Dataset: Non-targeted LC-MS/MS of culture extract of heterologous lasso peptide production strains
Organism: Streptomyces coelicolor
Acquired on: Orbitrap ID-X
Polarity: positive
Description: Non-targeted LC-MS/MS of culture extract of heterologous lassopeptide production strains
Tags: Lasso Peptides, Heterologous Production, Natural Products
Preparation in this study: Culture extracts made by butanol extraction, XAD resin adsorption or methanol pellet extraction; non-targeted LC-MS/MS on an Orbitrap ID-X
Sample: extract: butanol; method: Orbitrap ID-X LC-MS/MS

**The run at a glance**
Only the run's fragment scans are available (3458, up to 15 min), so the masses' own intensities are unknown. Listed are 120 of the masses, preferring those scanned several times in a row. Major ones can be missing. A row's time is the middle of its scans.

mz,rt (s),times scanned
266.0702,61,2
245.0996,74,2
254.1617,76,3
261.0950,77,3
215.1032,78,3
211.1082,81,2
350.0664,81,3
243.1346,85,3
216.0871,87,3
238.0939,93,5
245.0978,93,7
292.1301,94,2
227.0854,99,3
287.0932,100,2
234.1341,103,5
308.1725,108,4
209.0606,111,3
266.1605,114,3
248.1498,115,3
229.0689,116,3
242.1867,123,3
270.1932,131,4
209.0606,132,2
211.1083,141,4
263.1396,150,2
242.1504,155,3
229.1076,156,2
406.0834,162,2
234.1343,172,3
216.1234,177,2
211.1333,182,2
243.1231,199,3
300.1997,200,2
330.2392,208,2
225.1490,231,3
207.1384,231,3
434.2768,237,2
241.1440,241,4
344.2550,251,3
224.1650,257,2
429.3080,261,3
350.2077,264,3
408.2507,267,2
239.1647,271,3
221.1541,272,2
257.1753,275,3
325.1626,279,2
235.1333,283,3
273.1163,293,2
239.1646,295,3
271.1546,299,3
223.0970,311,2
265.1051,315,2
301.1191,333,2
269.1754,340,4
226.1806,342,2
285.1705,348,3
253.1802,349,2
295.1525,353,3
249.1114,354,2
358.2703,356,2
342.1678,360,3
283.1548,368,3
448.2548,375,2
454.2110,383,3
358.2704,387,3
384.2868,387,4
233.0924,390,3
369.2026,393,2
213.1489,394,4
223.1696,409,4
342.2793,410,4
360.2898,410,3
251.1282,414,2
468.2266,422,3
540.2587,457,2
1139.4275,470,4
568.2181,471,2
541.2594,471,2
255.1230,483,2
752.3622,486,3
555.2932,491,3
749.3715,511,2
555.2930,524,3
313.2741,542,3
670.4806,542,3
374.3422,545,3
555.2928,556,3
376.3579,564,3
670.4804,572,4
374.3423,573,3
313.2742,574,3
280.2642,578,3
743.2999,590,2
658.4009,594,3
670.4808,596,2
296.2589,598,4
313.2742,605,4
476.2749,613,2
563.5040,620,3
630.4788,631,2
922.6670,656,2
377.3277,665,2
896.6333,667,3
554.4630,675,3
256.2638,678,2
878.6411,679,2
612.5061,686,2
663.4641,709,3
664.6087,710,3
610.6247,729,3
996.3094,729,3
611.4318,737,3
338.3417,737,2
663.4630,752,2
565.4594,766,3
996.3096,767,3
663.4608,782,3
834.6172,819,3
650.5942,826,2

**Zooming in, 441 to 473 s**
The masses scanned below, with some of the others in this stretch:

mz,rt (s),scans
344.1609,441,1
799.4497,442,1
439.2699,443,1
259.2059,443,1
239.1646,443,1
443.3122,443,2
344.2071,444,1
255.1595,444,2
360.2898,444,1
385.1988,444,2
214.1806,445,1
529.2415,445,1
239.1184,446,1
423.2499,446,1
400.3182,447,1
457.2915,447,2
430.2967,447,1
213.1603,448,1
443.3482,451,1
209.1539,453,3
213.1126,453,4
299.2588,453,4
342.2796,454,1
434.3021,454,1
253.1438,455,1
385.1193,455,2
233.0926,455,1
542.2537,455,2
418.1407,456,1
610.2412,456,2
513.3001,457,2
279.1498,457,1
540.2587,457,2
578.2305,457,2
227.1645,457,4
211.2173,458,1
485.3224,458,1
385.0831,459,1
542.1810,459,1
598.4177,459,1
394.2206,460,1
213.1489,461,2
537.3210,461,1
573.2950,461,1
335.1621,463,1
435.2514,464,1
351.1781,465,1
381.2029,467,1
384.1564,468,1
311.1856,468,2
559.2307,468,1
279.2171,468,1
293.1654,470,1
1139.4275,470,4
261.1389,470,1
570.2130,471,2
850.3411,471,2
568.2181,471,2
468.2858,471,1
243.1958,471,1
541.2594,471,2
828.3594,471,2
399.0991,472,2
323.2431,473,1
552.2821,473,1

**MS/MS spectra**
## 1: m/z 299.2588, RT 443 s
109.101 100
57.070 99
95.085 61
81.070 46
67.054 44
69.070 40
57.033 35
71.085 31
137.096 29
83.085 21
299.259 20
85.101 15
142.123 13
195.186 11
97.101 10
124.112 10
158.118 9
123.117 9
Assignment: Likely the lipid MG 15:0 (C18H36O4, [M+H-H2O]+).
Fragment ions: 57.033: C3H5O+; 57.070: C4H9+; 67.054: C5H7+; 69.070: C5H9+; 71.085: C5H11+; 81.070: C6H9+; 83.085: C6H11+; 85.101: C6H13+; 95.085: C7H11+; 97.101: C7H13+; 109.101: C8H13+ (C10H22O3 lost); 123.117: C9H15+ (C9H20O3 lost); 137.096: C9H13O+; 299.259: C18H35O3+ precursor

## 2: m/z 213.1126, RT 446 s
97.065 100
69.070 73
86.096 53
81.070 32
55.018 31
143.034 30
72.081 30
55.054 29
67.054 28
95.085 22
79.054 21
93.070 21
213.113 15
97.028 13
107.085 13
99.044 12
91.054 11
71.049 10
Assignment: Neutral losses: C5H8O4 to 81.070, C6H10O4 to 67.054. Low-mass fragments fit 143.034 C6H7O4+, 107.085 C8H11+, 99.044 C5H7O2+, 97.065 C6H9O+, 97.028 C5H5O2+, 95.085 C7H11+, 93.070 C7H9+, 91.054 C7H7+, 81.070 C6H9+, 79.054 C6H7+, 72.081 C4H10N+, 71.049 C4H7O+, 69.070 C5H9+, 67.054 C5H7+, 55.054 C4H7+, 55.018 C3H3O+.

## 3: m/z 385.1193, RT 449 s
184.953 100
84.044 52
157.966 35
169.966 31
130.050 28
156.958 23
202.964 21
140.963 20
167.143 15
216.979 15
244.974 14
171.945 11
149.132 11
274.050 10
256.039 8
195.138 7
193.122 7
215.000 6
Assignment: Low-mass fragments fit 167.143 C11H19O+, 149.132 C11H17+, 130.050 C5H8NO3+, 84.044 C4H6NO+.

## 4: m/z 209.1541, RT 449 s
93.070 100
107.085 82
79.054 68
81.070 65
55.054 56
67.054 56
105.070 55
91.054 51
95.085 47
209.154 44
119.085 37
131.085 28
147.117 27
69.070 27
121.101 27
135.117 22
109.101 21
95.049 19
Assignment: Composition C13H21O2+; not identified further.
Fragment ions: 55.054: C4H7+ (C9H14O2 lost); 67.054: C5H7+ (C8H14O2 lost); 69.070: C5H9+ (C8H12O2 lost); 79.054: C6H7+ (C7H14O2 lost); 81.070: C6H9+ (C7H12O2 lost); 91.054: C7H7+ (C6H14O2 lost); 93.070: C7H9+ (C6H12O2 lost); 95.049: C6H7O+ (C7H14O lost); 95.085: C7H11+ (C6H10O2 lost); 105.070: C8H9+ (C5H12O2 lost); 107.085: C8H11+ (C5H10O2 lost); 109.101: C8H13+ (C5H8O2 lost); 119.085: C9H11+ (C4H10O2 lost); 121.101: C9H13+ (C4H8O2 lost); 131.085: C10H11+; 135.117: C10H15+ (C3H6O2 lost); 147.117: C11H15+ (C2H6O2 lost); 209.154: C13H21O2+ precursor

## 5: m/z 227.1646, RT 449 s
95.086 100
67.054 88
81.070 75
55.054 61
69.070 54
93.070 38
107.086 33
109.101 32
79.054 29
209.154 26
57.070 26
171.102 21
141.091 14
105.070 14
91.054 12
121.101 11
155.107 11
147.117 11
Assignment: Likely formula C13H22O3 ([M+H]+, ion C13H23O3+).
Fragment ions: 55.054: C4H7+ (C9H16O3 lost); 57.070: C4H9+ (C9H14O3 lost); 67.054: C5H7+ (C8H16O3 lost); 69.070: C5H9+ (C8H14O3 lost); 79.054: C6H7+ (C7H16O3 lost); 81.070: C6H9+ (C7H14O3 lost); 91.054: C7H7+; 93.070: C7H9+ (C6H14O3 lost); 95.086: C7H11+ (C6H12O3 lost); 105.070: C8H9+; 107.086: C8H11+ (C5H12O3 lost); 109.101: C8H13+ (C5H10O3 lost); 121.101: C9H13+ (C4H10O3 lost); 141.091: C8H13O2+ (C5H10O lost); 147.117: C11H15+; 155.107: C9H15O2+ (C4H8O lost); 171.102: C9H15O3+ (C4H8 lost); 209.154: C13H21O2+ (H2O lost)

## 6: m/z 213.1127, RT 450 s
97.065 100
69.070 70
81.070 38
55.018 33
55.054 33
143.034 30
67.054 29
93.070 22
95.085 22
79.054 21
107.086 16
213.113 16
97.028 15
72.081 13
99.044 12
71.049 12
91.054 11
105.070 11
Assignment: Composition C11H17O4+; not identified further.
Fragment ions: 55.018: C3H3O+ (C8H14O3 lost); 55.054: C4H7+ (C7H10O4 lost); 67.054: C5H7+ (C6H10O4 lost); 69.070: C5H9+ (C6H8O4 lost); 71.049: C4H7O+ (C7H10O3 lost); 79.054: C6H7+ (C5H10O4 lost); 81.070: C6H9+ (C5H8O4 lost); 91.054: C7H7+ (C4H10O4 lost); 93.070: C7H9+ (C4H8O4 lost); 95.085: C7H11+ (C4H6O4 lost); 97.028: C5H5O2+ (C6H12O2 lost); 97.065: C6H9O+ (C5H8O3 lost); 99.044: C5H7O2+ (C6H10O2 lost); 105.070: C8H9+ (C3H8O4 lost); 107.086: C8H11+ (C3H6O4 lost); 143.034: C6H7O4+ (C5H10 lost); 213.113: C11H17O4+ precursor

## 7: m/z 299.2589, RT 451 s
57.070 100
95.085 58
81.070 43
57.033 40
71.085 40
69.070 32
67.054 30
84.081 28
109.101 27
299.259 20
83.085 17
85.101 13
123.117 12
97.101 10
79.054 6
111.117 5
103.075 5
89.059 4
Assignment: Level 4: C18H35O3+.
Fragment ions: 57.033: C3H5O+; 57.070: C4H9+; 67.054: C5H7+; 69.070: C5H9+; 71.085: C5H11+; 79.054: C6H7+; 81.070: C6H9+; 83.085: C6H11+; 85.101: C6H13+; 95.085: C7H11+; 97.101: C7H13+; 103.075: C5H11O2+ (C13H24O lost); 109.101: C8H13+ (C10H22O3 lost); 111.117: C8H15+ (C10H20O3 lost); 123.117: C9H15+ (C9H20O3 lost); 299.259: C18H35O3+ precursor

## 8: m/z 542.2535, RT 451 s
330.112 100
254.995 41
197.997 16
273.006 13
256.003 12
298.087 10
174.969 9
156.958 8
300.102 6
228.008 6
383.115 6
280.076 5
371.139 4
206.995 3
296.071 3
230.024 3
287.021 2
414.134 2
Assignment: Best ion formula, uncertain: C27H41ClNO8+. This scan alone may not settle the call.

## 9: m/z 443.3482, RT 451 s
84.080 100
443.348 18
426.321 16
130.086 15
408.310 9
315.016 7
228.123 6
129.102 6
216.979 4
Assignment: Composition C24H47N2O5+; not identified further. Class: Carboxylic acids and derivatives.
Fragment ions: 84.080: C5H10N+; 129.102: C6H13N2O+; 130.086: C6H12NO2+; 228.123: C11H18NO4+; 408.310: C24H42NO4+ (H2O + NH3 lost); 426.321: C24H44NO5+ (NH3 lost); 443.348: C24H47N2O5+ precursor

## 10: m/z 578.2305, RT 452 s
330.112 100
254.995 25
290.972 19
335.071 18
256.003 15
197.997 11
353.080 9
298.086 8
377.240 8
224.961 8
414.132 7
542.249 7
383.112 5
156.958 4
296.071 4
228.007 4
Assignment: Candidate ion formulas, none certain: C29H37N3NaO6S+ 0.16.

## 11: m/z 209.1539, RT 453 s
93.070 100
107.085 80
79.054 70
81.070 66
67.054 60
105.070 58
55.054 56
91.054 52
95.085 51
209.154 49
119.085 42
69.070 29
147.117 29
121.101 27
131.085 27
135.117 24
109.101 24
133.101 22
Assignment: Composition C13H21O2+; not identified further.
Fragment ions: 55.054: C4H7+ (C9H14O2 lost); 67.054: C5H7+ (C8H14O2 lost); 69.070: C5H9+ (C8H12O2 lost); 79.054: C6H7+ (C7H14O2 lost); 81.070: C6H9+ (C7H12O2 lost); 91.054: C7H7+ (C6H14O2 lost); 93.070: C7H9+ (C6H12O2 lost); 95.085: C7H11+ (C6H10O2 lost); 105.070: C8H9+ (C5H12O2 lost); 107.085: C8H11+ (C5H10O2 lost); 109.101: C8H13+ (C5H8O2 lost); 119.085: C9H11+ (C4H10O2 lost); 121.101: C9H13+ (C4H8O2 lost); 131.085: C10H11+; 133.101: C10H13+ (C3H8O2 lost); 135.117: C10H15+ (C3H6O2 lost); 147.117: C11H15+ (C2H6O2 lost); 209.154: C13H21O2+ precursor

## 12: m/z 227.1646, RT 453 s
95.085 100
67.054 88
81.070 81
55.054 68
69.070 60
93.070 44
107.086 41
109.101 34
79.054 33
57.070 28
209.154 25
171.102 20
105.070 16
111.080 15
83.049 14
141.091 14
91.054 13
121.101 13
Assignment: Neutral losses: H2O to 209.154, C4H8 to 171.102. Low-mass fragments fit 171.102 C9H15O3+, 141.091 C8H13O2+, 121.101 C9H13+, 111.080 C7H11O+, 109.101 C8H13+, 107.086 C8H11+, 95.085 C7H11+, 93.070 C7H9+, 83.049 C5H7O+, 81.070 C6H9+, 79.054 C6H7+, 69.070 C5H9+, 67.054 C5H7+, 57.070 C4H9+, 55.054 C4H7+.

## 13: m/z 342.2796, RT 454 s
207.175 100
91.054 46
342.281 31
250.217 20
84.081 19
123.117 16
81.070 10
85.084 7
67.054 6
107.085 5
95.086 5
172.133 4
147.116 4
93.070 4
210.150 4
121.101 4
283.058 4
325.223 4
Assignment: Composition C23H36NO+; not identified further.
Fragment ions: 67.054: C5H7+; 81.070: C6H9+; 84.081: C5H10N+; 91.054: C7H7+; 95.086: C7H11+; 107.085: C8H11+; 123.117: C9H15+; 147.116: C11H15+ (C12H21NO lost); 207.175: C14H23O+ (C9H13N lost); 250.217: C16H28NO+ (C7H8 lost); 342.281: C23H36NO+ precursor

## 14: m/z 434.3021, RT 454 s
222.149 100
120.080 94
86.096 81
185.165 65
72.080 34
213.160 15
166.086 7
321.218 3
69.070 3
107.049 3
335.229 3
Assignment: Candidate ion formulas, none certain: C24H40N3O4+ 0.85. If right, neutral C24H39N3O4, [M+H]+. Assuming C24H40N3O4+: fragments: 222.149 C13H20NO2+, 213.160 C11H21N2O2+, 185.165 C10H21N2O+, 166.086 C9H12NO2+, 120.080 C8H10N+, 86.096 C5H12N+, 72.080 C4H10N+.

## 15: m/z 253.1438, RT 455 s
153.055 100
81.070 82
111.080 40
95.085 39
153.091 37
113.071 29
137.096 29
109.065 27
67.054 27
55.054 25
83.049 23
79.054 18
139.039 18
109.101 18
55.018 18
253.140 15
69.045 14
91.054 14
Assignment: Composition C14H21O4+; not identified further.
Fragment ions: 55.018: C3H3O+ (C11H18O3 lost); 55.054: C4H7+ (C10H14O4 lost); 67.054: C5H7+ (C9H14O4 lost); 79.054: C6H7+ (C8H14O4 lost); 81.070: C6H9+ (C8H12O4 lost); 83.049: C5H7O+ (C9H14O3 lost); 91.054: C7H7+ (C7H14O4 lost); 95.085: C7H11+ (C7H10O4 lost); 109.065: C7H9O+ (C7H12O3 lost); 109.101: C8H13+ (C6H8O4 lost); 111.080: C7H11O+ (C7H10O3 lost); 137.096: C9H13O+ (C5H8O3 lost); 139.039: C7H7O3+ (C7H14O lost); 153.055: C8H9O3+ (C6H12O lost); 153.091: C9H13O2+ (C5H8O2 lost)

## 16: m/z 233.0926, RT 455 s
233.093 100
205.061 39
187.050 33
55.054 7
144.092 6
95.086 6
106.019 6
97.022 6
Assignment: [M+H]+ of C12H12N2O3; best candidate, uncertain: nalidixic acid, CCn1cc(C(=O)O)c(=O)c2ccc(C)nc21. Class: Diazanaphthalenes.
Fragment ions: 55.054: C4H7+ (C8H6N2O3 lost); 187.050: C10H7N2O2+ (C2H6O lost); 205.061: C10H9N2O3+ (C2H4 lost); 233.093: C12H13N2O3+ precursor
Candidates for C12H12N2O3 [M+H]+, with the chance of each: nalidixic acid, CCn1cc(C(=O)O)c(=O)c2ccc(C)nc21: 69%; other: 31%

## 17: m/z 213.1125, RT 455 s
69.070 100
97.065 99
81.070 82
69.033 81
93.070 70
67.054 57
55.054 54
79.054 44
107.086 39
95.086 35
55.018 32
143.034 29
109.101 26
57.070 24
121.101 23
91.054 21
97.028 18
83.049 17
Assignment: Composition C11H17O4+; not identified further.
Fragment ions: 55.018: C3H3O+ (C8H14O3 lost); 55.054: C4H7+ (C7H10O4 lost); 57.070: C4H9+ (C7H8O4 lost); 67.054: C5H7+ (C6H10O4 lost); 69.033: C4H5O+ (C7H12O3 lost); 69.070: C5H9+ (C6H8O4 lost); 79.054: C6H7+ (C5H10O4 lost); 81.070: C6H9+ (C5H8O4 lost); 83.049: C5H7O+ (C6H10O3 lost); 91.054: C7H7+ (C4H10O4 lost); 93.070: C7H9+ (C4H8O4 lost); 95.086: C7H11+ (C4H6O4 lost); 97.028: C5H5O2+ (C6H12O2 lost); 97.065: C6H9O+ (C5H8O3 lost); 107.086: C8H11+ (C3H6O4 lost); 109.101: C8H13+ (C3H4O4 lost); 121.101: C9H13+ (C2H4O4 lost); 143.034: C6H7O4+ (C5H10 lost)

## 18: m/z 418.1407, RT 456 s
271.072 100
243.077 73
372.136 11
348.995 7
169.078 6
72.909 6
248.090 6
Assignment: Not annotated.

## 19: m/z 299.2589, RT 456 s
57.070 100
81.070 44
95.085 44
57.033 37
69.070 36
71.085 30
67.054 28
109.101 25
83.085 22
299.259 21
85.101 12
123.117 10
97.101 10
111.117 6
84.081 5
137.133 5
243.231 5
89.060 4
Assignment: Composition C18H35O3+; not identified further. Class: Glycerolipids.
Fragment ions: 57.033: C3H5O+; 57.070: C4H9+; 67.054: C5H7+; 69.070: C5H9+; 71.085: C5H11+; 81.070: C6H9+; 83.085: C6H11+; 85.101: C6H13+; 95.085: C7H11+; 97.101: C7H13+; 109.101: C8H13+ (C10H22O3 lost); 111.117: C8H15+ (C10H20O3 lost); 123.117: C9H15+ (C9H20O3 lost); 137.133: C10H17+ (C8H18O3 lost); 243.231: C15H31O2+ (C3H4O lost); 299.259: C18H35O3+ precursor

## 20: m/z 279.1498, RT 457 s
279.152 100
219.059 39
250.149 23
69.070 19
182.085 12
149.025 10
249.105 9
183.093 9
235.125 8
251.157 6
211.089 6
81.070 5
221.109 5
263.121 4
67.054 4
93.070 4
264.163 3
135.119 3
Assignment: Low-mass fragments fit 93.070 C7H9+, 81.070 C6H9+, 69.070 C5H9+, 67.054 C5H7+.

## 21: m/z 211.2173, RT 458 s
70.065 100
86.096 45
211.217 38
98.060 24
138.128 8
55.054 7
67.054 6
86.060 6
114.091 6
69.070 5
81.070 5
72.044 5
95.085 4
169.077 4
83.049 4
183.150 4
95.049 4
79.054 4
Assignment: Composition C13H27N2+; not identified further.
Fragment ions: 55.054: C4H7+ (C9H20N2 lost); 67.054: C5H7+ (C8H20N2 lost); 69.070: C5H9+ (C8H18N2 lost); 70.065: C4H8N+ (C9H19N lost); 81.070: C6H9+ (C7H18N2 lost); 86.096: C5H12N+ (C8H15N lost); 95.085: C7H11+ (C6H16N2 lost); 138.128: C9H16N+ (C4H11N lost); 211.217: C13H27N2+ precursor

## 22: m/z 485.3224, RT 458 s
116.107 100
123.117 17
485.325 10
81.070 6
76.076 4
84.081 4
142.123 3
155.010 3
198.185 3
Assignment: Best ion formula, uncertain: C25H45N2O7+.
Fragment ions: 76.076: C3H10NO+; 81.070: C6H9+; 116.107: C6H14NO+; 123.117: C9H15+; 485.325: C25H45N2O7+ precursor

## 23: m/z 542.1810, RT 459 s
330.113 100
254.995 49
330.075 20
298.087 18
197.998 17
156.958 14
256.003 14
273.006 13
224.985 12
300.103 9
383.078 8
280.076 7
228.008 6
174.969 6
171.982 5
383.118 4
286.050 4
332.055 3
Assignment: Candidate ion formulas, none certain: C23H32N3O10S+ 0.24.

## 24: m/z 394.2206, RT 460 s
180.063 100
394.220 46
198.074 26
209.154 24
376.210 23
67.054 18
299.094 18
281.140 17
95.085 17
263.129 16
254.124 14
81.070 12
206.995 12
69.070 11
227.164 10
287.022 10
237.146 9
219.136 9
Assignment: Neutral losses: H2O to 376.210. Low-mass fragments fit 95.085 C7H11+, 81.070 C6H9+, 69.070 C5H9+, 67.054 C5H7+.

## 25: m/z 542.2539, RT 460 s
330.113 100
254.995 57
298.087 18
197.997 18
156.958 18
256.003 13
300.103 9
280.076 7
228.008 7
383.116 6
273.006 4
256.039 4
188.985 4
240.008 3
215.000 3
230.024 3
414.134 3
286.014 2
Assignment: Best ion formula, uncertain: C27H41ClNO8+. This scan alone may not settle the call.

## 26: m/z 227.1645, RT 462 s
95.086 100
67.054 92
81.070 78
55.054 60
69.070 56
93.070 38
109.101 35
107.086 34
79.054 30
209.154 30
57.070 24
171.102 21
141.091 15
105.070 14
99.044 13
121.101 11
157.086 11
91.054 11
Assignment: Likely formula C13H22O3 ([M+H]+, ion C13H23O3+).
Fragment ions: 55.054: C4H7+ (C9H16O3 lost); 57.070: C4H9+ (C9H14O3 lost); 67.054: C5H7+ (C8H16O3 lost); 69.070: C5H9+ (C8H14O3 lost); 79.054: C6H7+ (C7H16O3 lost); 81.070: C6H9+ (C7H14O3 lost); 91.054: C7H7+; 93.070: C7H9+ (C6H14O3 lost); 95.086: C7H11+ (C6H12O3 lost); 99.044: C5H7O2+ (C8H16O lost); 105.070: C8H9+; 107.086: C8H11+ (C5H12O3 lost); 109.101: C8H13+ (C5H10O3 lost); 121.101: C9H13+ (C4H10O3 lost); 141.091: C8H13O2+ (C5H10O lost); 157.086: C8H13O3+ (C5H10 lost); 171.102: C9H15O3+ (C4H8 lost); 209.154: C13H21O2+ (H2O lost)

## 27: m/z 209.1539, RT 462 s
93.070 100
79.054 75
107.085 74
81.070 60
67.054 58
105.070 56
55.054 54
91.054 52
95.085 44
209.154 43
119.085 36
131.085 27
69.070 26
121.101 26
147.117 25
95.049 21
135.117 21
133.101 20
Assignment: Composition C13H21O2+; not identified further.
Fragment ions: 55.054: C4H7+ (C9H14O2 lost); 67.054: C5H7+ (C8H14O2 lost); 69.070: C5H9+ (C8H12O2 lost); 79.054: C6H7+ (C7H14O2 lost); 81.070: C6H9+ (C7H12O2 lost); 91.054: C7H7+ (C6H14O2 lost); 93.070: C7H9+ (C6H12O2 lost); 95.049: C6H7O+ (C7H14O lost); 95.085: C7H11+ (C6H10O2 lost); 105.070: C8H9+ (C5H12O2 lost); 107.085: C8H11+ (C5H10O2 lost); 119.085: C9H11+ (C4H10O2 lost); 121.101: C9H13+ (C4H8O2 lost); 131.085: C10H11+; 133.101: C10H13+ (C3H8O2 lost); 135.117: C10H15+ (C3H6O2 lost); 147.117: C11H15+ (C2H6O2 lost); 209.154: C13H21O2+ precursor

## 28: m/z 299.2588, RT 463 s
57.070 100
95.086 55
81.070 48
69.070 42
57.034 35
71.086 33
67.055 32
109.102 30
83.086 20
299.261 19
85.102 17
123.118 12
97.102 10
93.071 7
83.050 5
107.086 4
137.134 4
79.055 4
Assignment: Composition C18H35O3+; not identified further. Class: Glycerolipids.
Fragment ions: 57.034: C3H5O+; 57.070: C4H9+; 67.055: C5H7+; 69.070: C5H9+; 71.086: C5H11+; 79.055: C6H7+; 81.070: C6H9+; 83.050: C5H7O+; 83.086: C6H11+; 85.102: C6H13+; 93.071: C7H9+; 95.086: C7H11+; 97.102: C7H13+; 107.086: C8H11+; 109.102: C8H13+ (C10H22O3 lost); 123.118: C9H15+ (C9H20O3 lost); 299.261: C18H35O3+ precursor

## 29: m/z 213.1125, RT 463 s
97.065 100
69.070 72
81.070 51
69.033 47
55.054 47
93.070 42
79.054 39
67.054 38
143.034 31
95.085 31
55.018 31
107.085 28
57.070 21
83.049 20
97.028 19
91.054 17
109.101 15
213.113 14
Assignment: Composition C11H17O4+; not identified further.
Fragment ions: 55.018: C3H3O+ (C8H14O3 lost); 55.054: C4H7+ (C7H10O4 lost); 57.070: C4H9+ (C7H8O4 lost); 67.054: C5H7+ (C6H10O4 lost); 69.033: C4H5O+ (C7H12O3 lost); 69.070: C5H9+ (C6H8O4 lost); 79.054: C6H7+ (C5H10O4 lost); 81.070: C6H9+ (C5H8O4 lost); 83.049: C5H7O+ (C6H10O3 lost); 91.054: C7H7+ (C4H10O4 lost); 93.070: C7H9+ (C4H8O4 lost); 95.085: C7H11+ (C4H6O4 lost); 97.028: C5H5O2+ (C6H12O2 lost); 97.065: C6H9O+ (C5H8O3 lost); 107.085: C8H11+ (C3H6O4 lost); 109.101: C8H13+ (C3H4O4 lost); 143.034: C6H7O4+ (C5H10 lost); 213.113: C11H17O4+ precursor

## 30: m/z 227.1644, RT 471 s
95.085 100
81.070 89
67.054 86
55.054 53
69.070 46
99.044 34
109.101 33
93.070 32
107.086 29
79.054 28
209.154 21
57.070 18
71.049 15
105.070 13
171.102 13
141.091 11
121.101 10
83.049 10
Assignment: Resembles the [M+H-H2O]+ spectrum of 12-Hydroxy lauric acid (O=C(O)CCCCCCCCCCCO, m/z 199.1693); the precursor differs by +CO. Ion formula C13H23O3+. Treat the relationship as a lead only.
Fragment ions: 55.054: C4H7+ (C9H16O3 lost); 57.070: C4H9+ (C9H14O3 lost); 67.054: C5H7+ (C8H16O3 lost); 69.070: C5H9+ (C8H14O3 lost); 71.049: C4H7O+ (C9H16O2 lost); 79.054: C6H7+ (C7H16O3 lost); 81.070: C6H9+ (C7H14O3 lost); 83.049: C5H7O+ (C8H16O2 lost); 93.070: C7H9+ (C6H14O3 lost); 95.085: C7H11+ (C6H12O3 lost); 99.044: C5H7O2+ (C8H16O lost); 105.070: C8H9+; 107.086: C8H11+ (C5H12O3 lost); 109.101: C8H13+ (C5H10O3 lost); 121.101: C9H13+ (C4H10O3 lost); 171.102: C9H15O3+ (C4H8 lost); 209.154: C13H21O2+ (H2O lost)

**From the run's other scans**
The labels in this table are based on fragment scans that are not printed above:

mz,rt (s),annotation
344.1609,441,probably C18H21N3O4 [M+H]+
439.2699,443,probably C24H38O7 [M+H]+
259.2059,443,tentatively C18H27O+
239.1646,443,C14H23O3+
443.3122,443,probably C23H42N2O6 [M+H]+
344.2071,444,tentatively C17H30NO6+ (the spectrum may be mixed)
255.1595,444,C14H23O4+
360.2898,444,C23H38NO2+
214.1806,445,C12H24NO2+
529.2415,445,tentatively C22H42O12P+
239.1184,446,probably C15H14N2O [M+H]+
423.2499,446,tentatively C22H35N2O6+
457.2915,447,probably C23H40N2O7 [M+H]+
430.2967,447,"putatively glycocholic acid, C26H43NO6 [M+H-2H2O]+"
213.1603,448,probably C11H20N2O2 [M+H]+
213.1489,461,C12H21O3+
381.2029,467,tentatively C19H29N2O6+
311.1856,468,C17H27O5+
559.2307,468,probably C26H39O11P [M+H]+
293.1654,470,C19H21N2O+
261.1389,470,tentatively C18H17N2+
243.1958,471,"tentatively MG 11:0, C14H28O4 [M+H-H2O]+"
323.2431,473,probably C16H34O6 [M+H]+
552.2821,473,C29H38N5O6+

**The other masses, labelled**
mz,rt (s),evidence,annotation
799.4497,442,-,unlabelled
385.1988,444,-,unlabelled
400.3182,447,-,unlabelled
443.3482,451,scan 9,C24H47N2O5+
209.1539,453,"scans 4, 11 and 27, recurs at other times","C13H21O2+ (perhaps background, or a peak's tail)"
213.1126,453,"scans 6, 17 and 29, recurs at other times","C11H17O4+ (perhaps background, or a peak's tail)"
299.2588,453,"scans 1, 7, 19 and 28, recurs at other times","likely MG 15:0, C18H36O4 [M+H-H2O]+ (perhaps background, or a peak's tail)"
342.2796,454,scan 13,C23H36NO+
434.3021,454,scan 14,unlabelled
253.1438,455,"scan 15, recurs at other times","C14H21O4+ (perhaps background, or a peak's tail)"
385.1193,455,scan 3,unlabelled
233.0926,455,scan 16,"tentatively nalidixic acid, C12H12N2O3 [M+H]+"
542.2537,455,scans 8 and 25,tentatively C27H41ClNO8+
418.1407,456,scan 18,unlabelled
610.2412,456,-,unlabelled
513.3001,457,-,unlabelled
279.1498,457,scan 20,unlabelled
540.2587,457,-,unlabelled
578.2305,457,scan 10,unlabelled
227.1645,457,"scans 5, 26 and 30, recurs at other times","probably C13H22O3 [M+H]+ (perhaps background, or a peak's tail)"
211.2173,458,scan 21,C13H27N2+
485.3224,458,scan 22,tentatively C25H45N2O7+
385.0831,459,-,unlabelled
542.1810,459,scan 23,unlabelled
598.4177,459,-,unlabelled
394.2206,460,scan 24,unlabelled
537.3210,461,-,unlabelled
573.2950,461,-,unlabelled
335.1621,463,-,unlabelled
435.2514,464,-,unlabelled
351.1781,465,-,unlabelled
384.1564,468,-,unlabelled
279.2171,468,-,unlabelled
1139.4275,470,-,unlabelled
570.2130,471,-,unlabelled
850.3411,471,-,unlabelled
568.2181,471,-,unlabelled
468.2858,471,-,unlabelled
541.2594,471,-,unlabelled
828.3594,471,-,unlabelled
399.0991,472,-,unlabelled